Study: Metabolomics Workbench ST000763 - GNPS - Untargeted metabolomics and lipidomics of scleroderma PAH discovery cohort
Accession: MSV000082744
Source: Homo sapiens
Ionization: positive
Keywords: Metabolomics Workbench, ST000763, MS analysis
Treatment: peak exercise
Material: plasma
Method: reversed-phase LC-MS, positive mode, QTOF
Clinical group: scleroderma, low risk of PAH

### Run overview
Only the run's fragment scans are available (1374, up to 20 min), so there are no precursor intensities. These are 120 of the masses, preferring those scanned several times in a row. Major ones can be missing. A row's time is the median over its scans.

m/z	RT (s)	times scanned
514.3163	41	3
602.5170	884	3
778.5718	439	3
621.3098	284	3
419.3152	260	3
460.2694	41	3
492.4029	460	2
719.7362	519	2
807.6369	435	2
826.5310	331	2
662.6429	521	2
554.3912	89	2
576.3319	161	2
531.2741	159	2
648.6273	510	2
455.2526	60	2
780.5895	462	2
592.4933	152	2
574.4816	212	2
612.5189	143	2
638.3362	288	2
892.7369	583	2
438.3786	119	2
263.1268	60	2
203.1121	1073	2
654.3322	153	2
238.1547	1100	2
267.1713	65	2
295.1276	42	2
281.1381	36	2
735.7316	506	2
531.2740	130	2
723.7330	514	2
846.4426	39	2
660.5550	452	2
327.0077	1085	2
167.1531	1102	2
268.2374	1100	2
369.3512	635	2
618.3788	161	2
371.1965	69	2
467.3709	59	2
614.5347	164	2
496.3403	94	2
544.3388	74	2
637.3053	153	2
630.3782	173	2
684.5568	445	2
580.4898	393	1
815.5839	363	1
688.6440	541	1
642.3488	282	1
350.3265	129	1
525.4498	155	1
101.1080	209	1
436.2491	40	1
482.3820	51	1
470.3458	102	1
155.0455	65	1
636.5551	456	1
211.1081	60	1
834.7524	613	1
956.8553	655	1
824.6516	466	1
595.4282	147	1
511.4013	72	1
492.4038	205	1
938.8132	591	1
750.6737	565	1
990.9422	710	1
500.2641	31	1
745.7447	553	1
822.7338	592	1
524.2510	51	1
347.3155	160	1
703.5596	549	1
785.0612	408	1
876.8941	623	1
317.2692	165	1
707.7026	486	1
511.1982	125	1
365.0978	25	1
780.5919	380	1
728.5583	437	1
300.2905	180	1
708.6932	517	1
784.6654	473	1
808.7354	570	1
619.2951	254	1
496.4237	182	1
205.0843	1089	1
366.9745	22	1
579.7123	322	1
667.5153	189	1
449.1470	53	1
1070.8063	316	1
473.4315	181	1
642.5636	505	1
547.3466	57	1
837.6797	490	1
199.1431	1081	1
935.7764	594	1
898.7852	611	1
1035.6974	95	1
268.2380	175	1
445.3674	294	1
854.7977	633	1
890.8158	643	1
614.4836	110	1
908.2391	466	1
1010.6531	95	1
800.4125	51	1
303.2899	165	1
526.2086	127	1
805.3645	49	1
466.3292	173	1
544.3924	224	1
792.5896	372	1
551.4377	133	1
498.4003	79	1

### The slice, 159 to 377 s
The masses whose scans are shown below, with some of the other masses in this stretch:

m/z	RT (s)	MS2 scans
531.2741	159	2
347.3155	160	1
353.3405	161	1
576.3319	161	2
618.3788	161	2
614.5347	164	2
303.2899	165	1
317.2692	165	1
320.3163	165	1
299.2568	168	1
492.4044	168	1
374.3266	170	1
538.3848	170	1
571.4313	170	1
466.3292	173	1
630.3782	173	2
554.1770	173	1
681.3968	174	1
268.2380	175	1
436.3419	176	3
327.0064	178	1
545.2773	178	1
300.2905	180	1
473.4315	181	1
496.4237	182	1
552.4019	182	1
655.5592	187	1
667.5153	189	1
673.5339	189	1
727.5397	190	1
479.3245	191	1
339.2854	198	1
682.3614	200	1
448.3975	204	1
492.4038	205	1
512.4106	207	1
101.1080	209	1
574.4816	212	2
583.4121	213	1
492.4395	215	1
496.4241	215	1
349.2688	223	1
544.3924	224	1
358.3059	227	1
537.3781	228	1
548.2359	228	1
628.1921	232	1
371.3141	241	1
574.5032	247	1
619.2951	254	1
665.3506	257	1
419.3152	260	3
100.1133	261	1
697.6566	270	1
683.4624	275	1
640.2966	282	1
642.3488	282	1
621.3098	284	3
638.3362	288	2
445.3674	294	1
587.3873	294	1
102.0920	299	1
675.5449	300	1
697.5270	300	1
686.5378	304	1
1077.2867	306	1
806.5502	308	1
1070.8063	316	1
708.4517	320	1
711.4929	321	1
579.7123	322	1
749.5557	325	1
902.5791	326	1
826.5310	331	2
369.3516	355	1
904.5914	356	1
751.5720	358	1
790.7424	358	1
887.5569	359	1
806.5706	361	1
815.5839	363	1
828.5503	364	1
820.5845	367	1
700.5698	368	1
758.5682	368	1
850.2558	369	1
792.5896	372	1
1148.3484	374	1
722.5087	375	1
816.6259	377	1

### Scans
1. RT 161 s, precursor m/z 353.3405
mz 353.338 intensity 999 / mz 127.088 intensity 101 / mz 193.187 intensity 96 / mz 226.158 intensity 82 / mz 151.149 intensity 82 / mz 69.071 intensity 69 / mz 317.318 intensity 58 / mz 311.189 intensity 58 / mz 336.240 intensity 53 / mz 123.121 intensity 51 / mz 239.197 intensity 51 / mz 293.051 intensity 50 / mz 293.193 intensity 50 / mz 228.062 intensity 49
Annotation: Ion formula probably C23H45O2+. A better scan would help confirm this.

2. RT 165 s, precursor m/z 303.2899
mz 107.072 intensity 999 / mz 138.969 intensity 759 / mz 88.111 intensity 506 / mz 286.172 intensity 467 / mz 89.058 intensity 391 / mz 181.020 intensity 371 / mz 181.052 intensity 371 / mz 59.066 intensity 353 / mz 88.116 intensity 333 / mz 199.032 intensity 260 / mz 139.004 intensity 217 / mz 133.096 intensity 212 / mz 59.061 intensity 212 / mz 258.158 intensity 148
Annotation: Ion formula probably C18H39O3+. This ion alone may not settle the call.

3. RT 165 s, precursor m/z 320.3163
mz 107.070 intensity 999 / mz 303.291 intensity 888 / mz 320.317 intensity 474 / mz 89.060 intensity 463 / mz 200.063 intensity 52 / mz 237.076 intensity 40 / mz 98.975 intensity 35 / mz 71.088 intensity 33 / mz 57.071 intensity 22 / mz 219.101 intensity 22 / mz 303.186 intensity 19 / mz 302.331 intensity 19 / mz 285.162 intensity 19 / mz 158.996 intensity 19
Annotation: Tentatively 2-(2-tetradecoxyethoxy)ethanol, CCCCCCCCCCCCCCOCCOCCO or a related isomer (C18H38O3, [M+NH4]+). (p = 0.62).
Peak formulas, by exact mass:
320.317 C18H42NO3+ precursor
303.291 C18H39O3+ loss of NH3
107.070 C4H11O3+

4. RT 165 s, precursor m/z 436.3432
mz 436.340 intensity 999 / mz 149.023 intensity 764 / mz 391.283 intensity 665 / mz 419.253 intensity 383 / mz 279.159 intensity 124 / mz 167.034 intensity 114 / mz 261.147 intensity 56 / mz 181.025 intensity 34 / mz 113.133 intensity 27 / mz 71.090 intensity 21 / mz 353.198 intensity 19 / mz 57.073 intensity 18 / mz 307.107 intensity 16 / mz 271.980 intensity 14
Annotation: Composition C26H46NO4+; not identified further. (p = 0.97). Likely class: Benzene and substituted derivatives.
Peak formulas, by exact mass:
436.340 C26H46NO4+ precursor
391.283 C24H39O4+ loss of C2H7N
279.159 C16H23O4+
167.034 C8H7O4+
149.023 C8H5O3+

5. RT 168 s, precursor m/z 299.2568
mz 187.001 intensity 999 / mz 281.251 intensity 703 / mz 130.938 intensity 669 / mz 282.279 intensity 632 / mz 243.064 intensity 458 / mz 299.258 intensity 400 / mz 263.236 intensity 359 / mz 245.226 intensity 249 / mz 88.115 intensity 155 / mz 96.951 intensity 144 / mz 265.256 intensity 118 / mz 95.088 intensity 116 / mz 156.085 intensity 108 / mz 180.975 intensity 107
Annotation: Ion formula probably C18H35O3+. A better scan would help confirm this. Much of the strong signal is not assigned to this ion.

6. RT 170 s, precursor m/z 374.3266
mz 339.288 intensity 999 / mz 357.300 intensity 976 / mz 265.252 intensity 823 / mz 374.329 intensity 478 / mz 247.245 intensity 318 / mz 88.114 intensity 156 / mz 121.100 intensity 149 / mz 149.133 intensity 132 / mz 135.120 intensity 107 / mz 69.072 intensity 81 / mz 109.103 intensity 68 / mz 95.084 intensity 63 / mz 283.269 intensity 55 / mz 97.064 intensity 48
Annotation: Likely the lipid MG 18:1 (C21H40O4, [M+NH4]+). (p = 0.89).
Peak formulas, by exact mass:
374.329 C21H44NO4+ precursor
357.300 C21H41O4+ loss of NH3
339.288 C21H39O3+ loss of H2O + NH3
265.252 C18H33O+
149.133 C11H17+
97.064 C6H9O+

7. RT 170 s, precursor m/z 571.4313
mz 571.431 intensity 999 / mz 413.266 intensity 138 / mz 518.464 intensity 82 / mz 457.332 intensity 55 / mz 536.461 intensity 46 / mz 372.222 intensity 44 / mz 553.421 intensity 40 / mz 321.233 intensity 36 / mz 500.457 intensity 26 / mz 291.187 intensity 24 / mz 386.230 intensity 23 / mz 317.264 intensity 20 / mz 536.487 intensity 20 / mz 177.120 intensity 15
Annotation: Ion formula probably C34H60NaO5+. This ion alone may not settle the call.

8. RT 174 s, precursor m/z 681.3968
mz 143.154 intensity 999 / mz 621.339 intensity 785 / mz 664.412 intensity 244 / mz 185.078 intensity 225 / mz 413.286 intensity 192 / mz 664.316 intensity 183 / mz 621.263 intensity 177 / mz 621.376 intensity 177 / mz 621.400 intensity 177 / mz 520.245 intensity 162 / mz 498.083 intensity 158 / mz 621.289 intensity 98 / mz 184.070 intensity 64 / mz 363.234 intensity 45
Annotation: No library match. Formula: undetermined. Losses from the precursor: C2H4O2 to 621.376. By mass alone: 143.154 C8H19N2+.

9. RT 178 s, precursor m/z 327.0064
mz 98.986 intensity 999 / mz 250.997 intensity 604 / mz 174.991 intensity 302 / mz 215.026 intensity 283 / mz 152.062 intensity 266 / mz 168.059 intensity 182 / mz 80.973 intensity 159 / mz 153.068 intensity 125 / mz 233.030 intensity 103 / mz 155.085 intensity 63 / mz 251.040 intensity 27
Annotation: Ion formula probably C9H19Cl3O4P+. A better scan would help confirm this.

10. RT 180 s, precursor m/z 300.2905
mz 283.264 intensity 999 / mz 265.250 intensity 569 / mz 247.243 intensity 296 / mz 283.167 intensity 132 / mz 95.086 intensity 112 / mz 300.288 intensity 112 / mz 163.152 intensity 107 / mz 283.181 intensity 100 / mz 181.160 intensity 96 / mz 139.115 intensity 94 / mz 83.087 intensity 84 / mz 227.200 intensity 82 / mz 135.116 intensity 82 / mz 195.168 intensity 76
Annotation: Ion formula probably C18H38NO2+. This ion alone may not settle the call. (p = 0.57).
Peak formulas, by exact mass:
300.288 C18H38NO2+ precursor
283.264 C18H35O2+ loss of NH3
247.243 C18H31+ loss of 2 H2O + NH3
227.200 C14H27O2+ loss of C4H11N
135.116 C10H15+
95.086 C7H11+
83.087 C6H11+

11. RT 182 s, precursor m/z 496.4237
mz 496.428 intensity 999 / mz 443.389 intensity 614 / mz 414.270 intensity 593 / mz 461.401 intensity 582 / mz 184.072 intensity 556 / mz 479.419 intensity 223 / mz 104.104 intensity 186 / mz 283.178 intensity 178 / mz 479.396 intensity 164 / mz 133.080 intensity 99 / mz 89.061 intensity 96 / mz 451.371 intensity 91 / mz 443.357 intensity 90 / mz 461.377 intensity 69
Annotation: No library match. Formula: undetermined. Losses from the precursor: NH3 to 479.396. By mass alone: 89.061 C4H9O2+.

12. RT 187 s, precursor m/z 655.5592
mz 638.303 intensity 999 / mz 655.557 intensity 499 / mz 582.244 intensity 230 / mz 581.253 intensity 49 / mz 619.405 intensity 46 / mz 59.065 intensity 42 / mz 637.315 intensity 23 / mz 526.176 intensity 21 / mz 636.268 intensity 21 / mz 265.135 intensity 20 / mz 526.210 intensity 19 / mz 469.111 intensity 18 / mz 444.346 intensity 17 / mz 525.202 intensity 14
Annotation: Ion formula probably C38H75N2O6+. This ion alone may not settle the call. Much of the strong signal is not assigned to this ion.

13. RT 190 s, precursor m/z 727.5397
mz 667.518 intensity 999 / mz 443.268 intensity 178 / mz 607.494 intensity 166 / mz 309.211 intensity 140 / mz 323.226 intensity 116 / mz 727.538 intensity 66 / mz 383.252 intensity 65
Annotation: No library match. Candidate ion formulas, none certain: C38H81O8P2+ 0.21; C40H76N2O7P+ 0.09. Losses from the precursor: C2H4O2 to 667.518.

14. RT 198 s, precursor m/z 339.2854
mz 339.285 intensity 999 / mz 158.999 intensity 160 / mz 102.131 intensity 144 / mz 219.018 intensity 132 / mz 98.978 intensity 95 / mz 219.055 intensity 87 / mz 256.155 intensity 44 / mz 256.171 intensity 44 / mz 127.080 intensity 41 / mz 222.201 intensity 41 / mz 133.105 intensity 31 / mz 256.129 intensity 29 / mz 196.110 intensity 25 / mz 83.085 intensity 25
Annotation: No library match. Formula: undetermined. By mass alone: 83.085 C6H11+.

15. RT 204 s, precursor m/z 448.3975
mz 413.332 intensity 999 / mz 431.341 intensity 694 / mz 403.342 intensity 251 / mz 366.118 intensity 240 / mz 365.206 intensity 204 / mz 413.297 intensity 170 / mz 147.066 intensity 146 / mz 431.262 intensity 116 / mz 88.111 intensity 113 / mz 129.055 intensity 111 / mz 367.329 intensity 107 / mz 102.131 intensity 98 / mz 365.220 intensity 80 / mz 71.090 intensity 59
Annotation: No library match. Formula: undetermined. Losses from the precursor: C2H7N to 403.342. By mass alone: 88.111 C5H14N+.

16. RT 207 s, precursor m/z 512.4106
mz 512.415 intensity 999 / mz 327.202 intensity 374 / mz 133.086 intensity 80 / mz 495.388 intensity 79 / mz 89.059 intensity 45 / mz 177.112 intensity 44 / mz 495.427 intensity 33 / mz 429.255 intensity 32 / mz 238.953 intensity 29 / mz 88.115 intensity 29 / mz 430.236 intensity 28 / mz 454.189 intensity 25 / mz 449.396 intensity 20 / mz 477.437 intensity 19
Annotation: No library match. Formula: undetermined. By mass alone: 133.086 C6H13O3+, 89.059 C4H9O2+.

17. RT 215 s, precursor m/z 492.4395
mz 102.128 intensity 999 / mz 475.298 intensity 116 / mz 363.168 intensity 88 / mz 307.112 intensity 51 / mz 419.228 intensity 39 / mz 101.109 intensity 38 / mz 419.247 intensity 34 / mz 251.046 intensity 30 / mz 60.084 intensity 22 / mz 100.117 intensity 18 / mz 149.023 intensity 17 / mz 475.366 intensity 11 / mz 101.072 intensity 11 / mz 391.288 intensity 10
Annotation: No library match. Candidate ion formulas, none certain: C31H58NO3+ 0.28. By mass alone: 102.128 C6H16N+.

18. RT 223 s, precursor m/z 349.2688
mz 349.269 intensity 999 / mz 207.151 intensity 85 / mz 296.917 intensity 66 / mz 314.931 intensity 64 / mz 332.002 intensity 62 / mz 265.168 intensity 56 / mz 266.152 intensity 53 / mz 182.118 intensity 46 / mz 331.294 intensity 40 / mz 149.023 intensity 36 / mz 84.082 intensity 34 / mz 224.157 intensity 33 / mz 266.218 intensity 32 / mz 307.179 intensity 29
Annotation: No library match. Formula: undetermined. By mass alone: 84.082 C5H10N+.

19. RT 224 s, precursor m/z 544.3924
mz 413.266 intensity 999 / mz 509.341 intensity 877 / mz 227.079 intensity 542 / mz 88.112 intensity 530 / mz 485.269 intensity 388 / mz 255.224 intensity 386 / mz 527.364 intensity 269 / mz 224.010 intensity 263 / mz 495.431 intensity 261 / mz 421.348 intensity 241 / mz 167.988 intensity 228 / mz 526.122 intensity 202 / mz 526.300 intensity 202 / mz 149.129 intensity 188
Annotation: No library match. Formula: undetermined. By mass alone: 88.112 C5H14N+.

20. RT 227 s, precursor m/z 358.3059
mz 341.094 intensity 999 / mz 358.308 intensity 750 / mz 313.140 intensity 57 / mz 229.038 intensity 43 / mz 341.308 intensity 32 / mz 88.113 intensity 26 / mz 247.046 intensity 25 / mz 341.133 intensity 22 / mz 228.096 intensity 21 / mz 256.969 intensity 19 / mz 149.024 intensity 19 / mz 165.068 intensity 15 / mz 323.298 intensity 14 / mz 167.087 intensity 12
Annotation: Ion formula probably C22H41NNaO+. This ion alone may not settle the call. Much of the strong signal is not assigned to this ion.

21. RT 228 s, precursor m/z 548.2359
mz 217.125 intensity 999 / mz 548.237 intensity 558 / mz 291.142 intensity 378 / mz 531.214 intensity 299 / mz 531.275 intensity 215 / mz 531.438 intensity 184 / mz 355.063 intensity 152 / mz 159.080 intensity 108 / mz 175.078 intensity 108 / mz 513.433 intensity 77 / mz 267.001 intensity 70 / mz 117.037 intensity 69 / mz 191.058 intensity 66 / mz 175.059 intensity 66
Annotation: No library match. Candidate ion formulas, none certain: C21H42NO13S+ 0.17.

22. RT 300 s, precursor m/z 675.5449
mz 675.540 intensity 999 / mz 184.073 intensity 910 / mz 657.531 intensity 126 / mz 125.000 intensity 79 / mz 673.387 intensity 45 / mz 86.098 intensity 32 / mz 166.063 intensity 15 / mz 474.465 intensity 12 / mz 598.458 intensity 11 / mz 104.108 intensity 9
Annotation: Level 3: SM 32:1;O2 | C37H75N2O6P | [M+H]+.
Peak formulas, by exact mass:
675.540 C37H76N2O6P+ precursor
657.531 C37H74N2O5P+ loss of H2O
184.073 C5H15NO4P+
125.000 C2H6O4P+

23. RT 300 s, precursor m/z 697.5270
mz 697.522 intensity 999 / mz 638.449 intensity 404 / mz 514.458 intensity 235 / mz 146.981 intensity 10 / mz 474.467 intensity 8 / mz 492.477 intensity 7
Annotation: Comes out with scan 22, and together they fit one molecule, C37H75N2O6P, as [M+H]+ there and [M+Na]+ here. [M+Na]+ of SM 32:1;O2, C37H75N2O6P. (p = 0.97).
Peak formulas, by exact mass:
697.522 C37H75N2NaO6P+ precursor
638.449 C34H66NNaO6P+ loss of C3H9N
514.458 C32H61NNaO2+

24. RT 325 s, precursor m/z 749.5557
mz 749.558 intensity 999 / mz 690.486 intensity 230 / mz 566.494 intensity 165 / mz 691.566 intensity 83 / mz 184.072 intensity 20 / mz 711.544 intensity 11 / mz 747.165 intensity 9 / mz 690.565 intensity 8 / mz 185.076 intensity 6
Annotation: Likely formula C41H79N2O6P ([M+Na]+, ion C41H79N2NaO6P+). (p = 0.99). Likely class: Sphingolipids.
Peak formulas, by exact mass:
749.558 C41H79N2NaO6P+ precursor
690.486 C38H70NNaO6P+ loss of C3H9N

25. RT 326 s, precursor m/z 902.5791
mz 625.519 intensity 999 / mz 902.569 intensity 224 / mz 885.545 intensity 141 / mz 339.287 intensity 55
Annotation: Likely formula C47H81O13P ([M+NH4]+, ion C47H85NO13P+). (p = 1.00). Likely class: Glycerophospholipids.
Peak formulas, by exact mass:
902.569 C47H85NO13P+ precursor
885.545 C47H82O13P+ loss of NH3
339.287 C21H39O3+

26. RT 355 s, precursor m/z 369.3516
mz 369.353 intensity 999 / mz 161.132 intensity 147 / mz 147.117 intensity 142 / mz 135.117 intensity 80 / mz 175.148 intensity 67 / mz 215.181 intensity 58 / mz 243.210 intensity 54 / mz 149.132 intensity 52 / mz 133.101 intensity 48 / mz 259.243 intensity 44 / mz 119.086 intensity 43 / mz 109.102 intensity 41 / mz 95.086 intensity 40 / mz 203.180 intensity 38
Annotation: Composition C27H45+; not identified further. (p = 1.00). Likely class: Steroids and steroid derivatives.
Peak formulas, by exact mass:
369.353 C27H45+ precursor
259.243 C19H31+
243.210 C18H27+
215.181 C16H23+
203.180 C15H23+
175.148 C13H19+
161.132 C12H17+
149.132 C11H17+
147.117 C11H15+
135.117 C10H15+
133.101 C10H13+
119.086 C9H11+
109.102 C8H13+
95.086 C7H11+

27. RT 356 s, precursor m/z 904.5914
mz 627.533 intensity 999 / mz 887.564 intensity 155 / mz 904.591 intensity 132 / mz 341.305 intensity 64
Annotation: Likely formula C47H83O13P ([M+NH4]+, ion C47H87NO13P+). (p = 0.99). Likely class: Glycerophospholipids.
Peak formulas, by exact mass:
904.591 C47H87NO13P+ precursor
887.564 C47H84O13P+ loss of NH3
627.533 C41H71O4+
341.305 C21H41O3+

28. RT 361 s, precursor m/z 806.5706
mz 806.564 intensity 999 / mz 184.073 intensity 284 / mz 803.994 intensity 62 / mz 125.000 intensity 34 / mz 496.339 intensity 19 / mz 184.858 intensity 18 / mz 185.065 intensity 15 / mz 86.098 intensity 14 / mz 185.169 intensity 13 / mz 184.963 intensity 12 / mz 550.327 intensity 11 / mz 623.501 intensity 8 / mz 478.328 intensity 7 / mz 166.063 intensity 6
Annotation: phosphatidylcholine; PC 38:6; C46H80NO8P; [M+H]+.
Peak formulas, by exact mass:
806.564 C46H81NO8P+ precursor
184.073 C5H15NO4P+
125.000 C2H6O4P+

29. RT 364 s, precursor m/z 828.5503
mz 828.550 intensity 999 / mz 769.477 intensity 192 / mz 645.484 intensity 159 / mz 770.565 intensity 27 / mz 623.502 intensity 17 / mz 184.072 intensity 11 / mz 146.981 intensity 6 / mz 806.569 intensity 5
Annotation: Appears at about the same time as scan 28, and the two masses fit one molecule, C46H80NO8P, as [M+H]+ there and [M+Na]+ here. So this ion is probably C46H80NNaO8P+.
Peak formulas, by exact mass:
828.550 C46H80NNaO8P+ precursor
769.477 C43H71NaO8P+ loss of C3H9N

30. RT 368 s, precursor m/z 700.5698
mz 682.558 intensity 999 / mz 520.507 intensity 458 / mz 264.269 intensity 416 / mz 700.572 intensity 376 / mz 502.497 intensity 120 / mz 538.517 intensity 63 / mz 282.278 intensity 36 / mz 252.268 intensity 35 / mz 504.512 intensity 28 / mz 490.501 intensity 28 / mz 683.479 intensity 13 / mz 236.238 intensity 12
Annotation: Level 3: HexCer 18:1;O2/16:0 | C40H77NO8 | [M+H]+.
Peak formulas, by exact mass:
700.572 C40H78NO8+ precursor
682.558 C40H76NO7+ loss of H2O
538.517 C34H68NO3+
520.507 C34H66NO2+
502.497 C34H64NO+
264.269 C18H34N+

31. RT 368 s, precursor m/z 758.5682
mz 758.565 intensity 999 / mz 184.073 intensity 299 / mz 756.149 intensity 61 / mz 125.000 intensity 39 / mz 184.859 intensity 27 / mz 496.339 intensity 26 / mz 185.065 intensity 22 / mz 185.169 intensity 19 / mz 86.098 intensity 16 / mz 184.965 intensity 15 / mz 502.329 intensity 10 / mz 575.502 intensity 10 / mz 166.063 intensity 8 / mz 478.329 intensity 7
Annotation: PC 34:2, C42H80NO8P, [M+H]+; phosphatidylcholine by its class-specific fragments.
Peak formulas, by exact mass:
758.565 C42H81NO8P+ precursor
496.339 C24H51NO7P+
184.073 C5H15NO4P+
125.000 C2H6O4P+

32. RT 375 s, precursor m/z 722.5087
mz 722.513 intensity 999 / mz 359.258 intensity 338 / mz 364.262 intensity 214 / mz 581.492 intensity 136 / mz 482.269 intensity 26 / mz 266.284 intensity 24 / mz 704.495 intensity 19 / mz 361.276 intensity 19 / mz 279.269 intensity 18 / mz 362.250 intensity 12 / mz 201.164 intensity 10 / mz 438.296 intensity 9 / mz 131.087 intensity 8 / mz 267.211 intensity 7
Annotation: Likely formula C41H72NO7P ([M+H]+, ion C41H73NO7P+). (p = 0.99). Likely class: Glycerophospholipids.
Peak formulas, by exact mass:
722.513 C41H73NO7P+ precursor
581.492 C39H65O3+
482.269 C25H41NO6P+
361.276 C23H37O3+
359.258 C23H35O3+
279.269 C19H35O+
266.284 C18H36N+

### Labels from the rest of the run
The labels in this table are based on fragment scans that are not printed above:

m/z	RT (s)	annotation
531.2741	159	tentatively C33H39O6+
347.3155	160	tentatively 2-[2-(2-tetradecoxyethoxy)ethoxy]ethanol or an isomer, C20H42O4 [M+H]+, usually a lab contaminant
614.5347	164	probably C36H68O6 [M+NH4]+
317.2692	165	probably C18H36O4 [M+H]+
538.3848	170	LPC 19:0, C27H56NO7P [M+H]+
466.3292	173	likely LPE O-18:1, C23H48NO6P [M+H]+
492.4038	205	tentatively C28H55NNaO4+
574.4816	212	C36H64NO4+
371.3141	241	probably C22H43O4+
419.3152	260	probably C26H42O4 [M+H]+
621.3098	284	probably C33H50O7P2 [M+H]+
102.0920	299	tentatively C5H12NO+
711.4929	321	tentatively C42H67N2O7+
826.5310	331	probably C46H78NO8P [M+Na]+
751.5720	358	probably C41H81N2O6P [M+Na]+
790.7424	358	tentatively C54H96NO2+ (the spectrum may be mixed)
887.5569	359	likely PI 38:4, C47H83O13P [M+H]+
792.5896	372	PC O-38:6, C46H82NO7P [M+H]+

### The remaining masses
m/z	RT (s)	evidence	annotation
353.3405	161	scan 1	tentatively C23H45O2+
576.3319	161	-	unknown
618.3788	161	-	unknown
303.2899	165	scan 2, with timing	probably [M+H]+ of the molecule that gives 320.3163 (tentatively 2-(2-tetradecoxyethoxy)ethanol or an isomer), usually a lab contaminant
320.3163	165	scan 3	tentatively 2-(2-tetradecoxyethoxy)ethanol or an isomer, C18H38O3 [M+NH4]+, usually a lab contaminant
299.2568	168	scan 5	tentatively C18H35O3+ (the spectrum may be mixed)
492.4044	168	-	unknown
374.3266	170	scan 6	likely MG 18:1, C21H40O4 [M+NH4]+
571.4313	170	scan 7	tentatively C34H60NaO5+
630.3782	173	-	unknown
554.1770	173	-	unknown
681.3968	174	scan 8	unknown
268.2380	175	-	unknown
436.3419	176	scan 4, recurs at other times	C26H46NO4+ (perhaps background, or a peak's tail)
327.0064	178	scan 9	tentatively C9H19Cl3O4P+
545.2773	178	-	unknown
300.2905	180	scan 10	tentatively C18H38NO2+
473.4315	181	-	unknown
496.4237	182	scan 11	unknown
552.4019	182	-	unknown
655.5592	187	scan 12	tentatively C38H75N2O6+ (the spectrum may be mixed)
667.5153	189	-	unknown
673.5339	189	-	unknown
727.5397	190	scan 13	unknown
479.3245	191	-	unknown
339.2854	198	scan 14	unknown
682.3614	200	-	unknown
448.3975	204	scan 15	unknown
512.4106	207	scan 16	unknown
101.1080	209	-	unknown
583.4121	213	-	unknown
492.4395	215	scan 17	unknown
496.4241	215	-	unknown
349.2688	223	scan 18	unknown
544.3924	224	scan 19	unknown
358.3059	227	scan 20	tentatively C22H41NNaO+ (the spectrum may be mixed)
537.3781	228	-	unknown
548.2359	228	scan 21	unknown
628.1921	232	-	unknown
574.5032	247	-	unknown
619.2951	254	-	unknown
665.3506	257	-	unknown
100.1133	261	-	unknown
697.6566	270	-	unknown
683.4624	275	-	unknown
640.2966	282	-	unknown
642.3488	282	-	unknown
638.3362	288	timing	probably [M+NH4]+ of the molecule that gives 621.3098 (C33H50O7P2)
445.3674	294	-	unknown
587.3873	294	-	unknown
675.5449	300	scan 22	SM 32:1;O2, C37H75N2O6P [M+H]+
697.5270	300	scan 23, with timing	probably [M+Na]+ of the molecule that gives 675.5449 (SM 32:1;O2)
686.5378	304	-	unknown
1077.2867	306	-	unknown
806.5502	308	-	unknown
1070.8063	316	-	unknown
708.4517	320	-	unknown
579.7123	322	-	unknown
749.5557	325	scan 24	probably C41H79N2O6P [M+Na]+
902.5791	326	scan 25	probably C47H81O13P [M+NH4]+
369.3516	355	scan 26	C27H45+
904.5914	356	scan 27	probably C47H83O13P [M+NH4]+
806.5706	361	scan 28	PC 38:6, C46H80NO8P [M+H]+
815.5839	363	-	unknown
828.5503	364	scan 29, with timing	probably [M+Na]+ of the molecule that gives 806.5706 (PC 38:6)
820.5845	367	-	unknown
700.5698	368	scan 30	HexCer 18:1;O2/16:0, C40H77NO8 [M+H]+
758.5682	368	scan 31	PC 34:2, C42H80NO8P [M+H]+
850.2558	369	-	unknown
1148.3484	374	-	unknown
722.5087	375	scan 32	probably C41H72NO7P [M+H]+
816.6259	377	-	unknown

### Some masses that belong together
- At 165 s, 2 masses probably come from one molecule, tentatively 2-(2-tetradecoxyethoxy)ethanol or an isomer (C18H38O3), usually a lab contaminant: 320.3163 [M+NH4]+ and 303.2899 [M+H]+.
- At 284 s, 2 masses probably come from one molecule, C33H50O7P2: 621.3098 [M+H]+ and 638.3362 [M+NH4]+.
- At 300 s, 2 masses probably come from one molecule, SM 32:1;O2 (C37H75N2O6P): 675.5449 [M+H]+ and 697.5270 [M+Na]+.
- At 361 s, 2 masses probably come from one molecule, PC 38:6 (C46H80NO8P): 806.5706 [M+H]+ and 828.5503 [M+Na]+.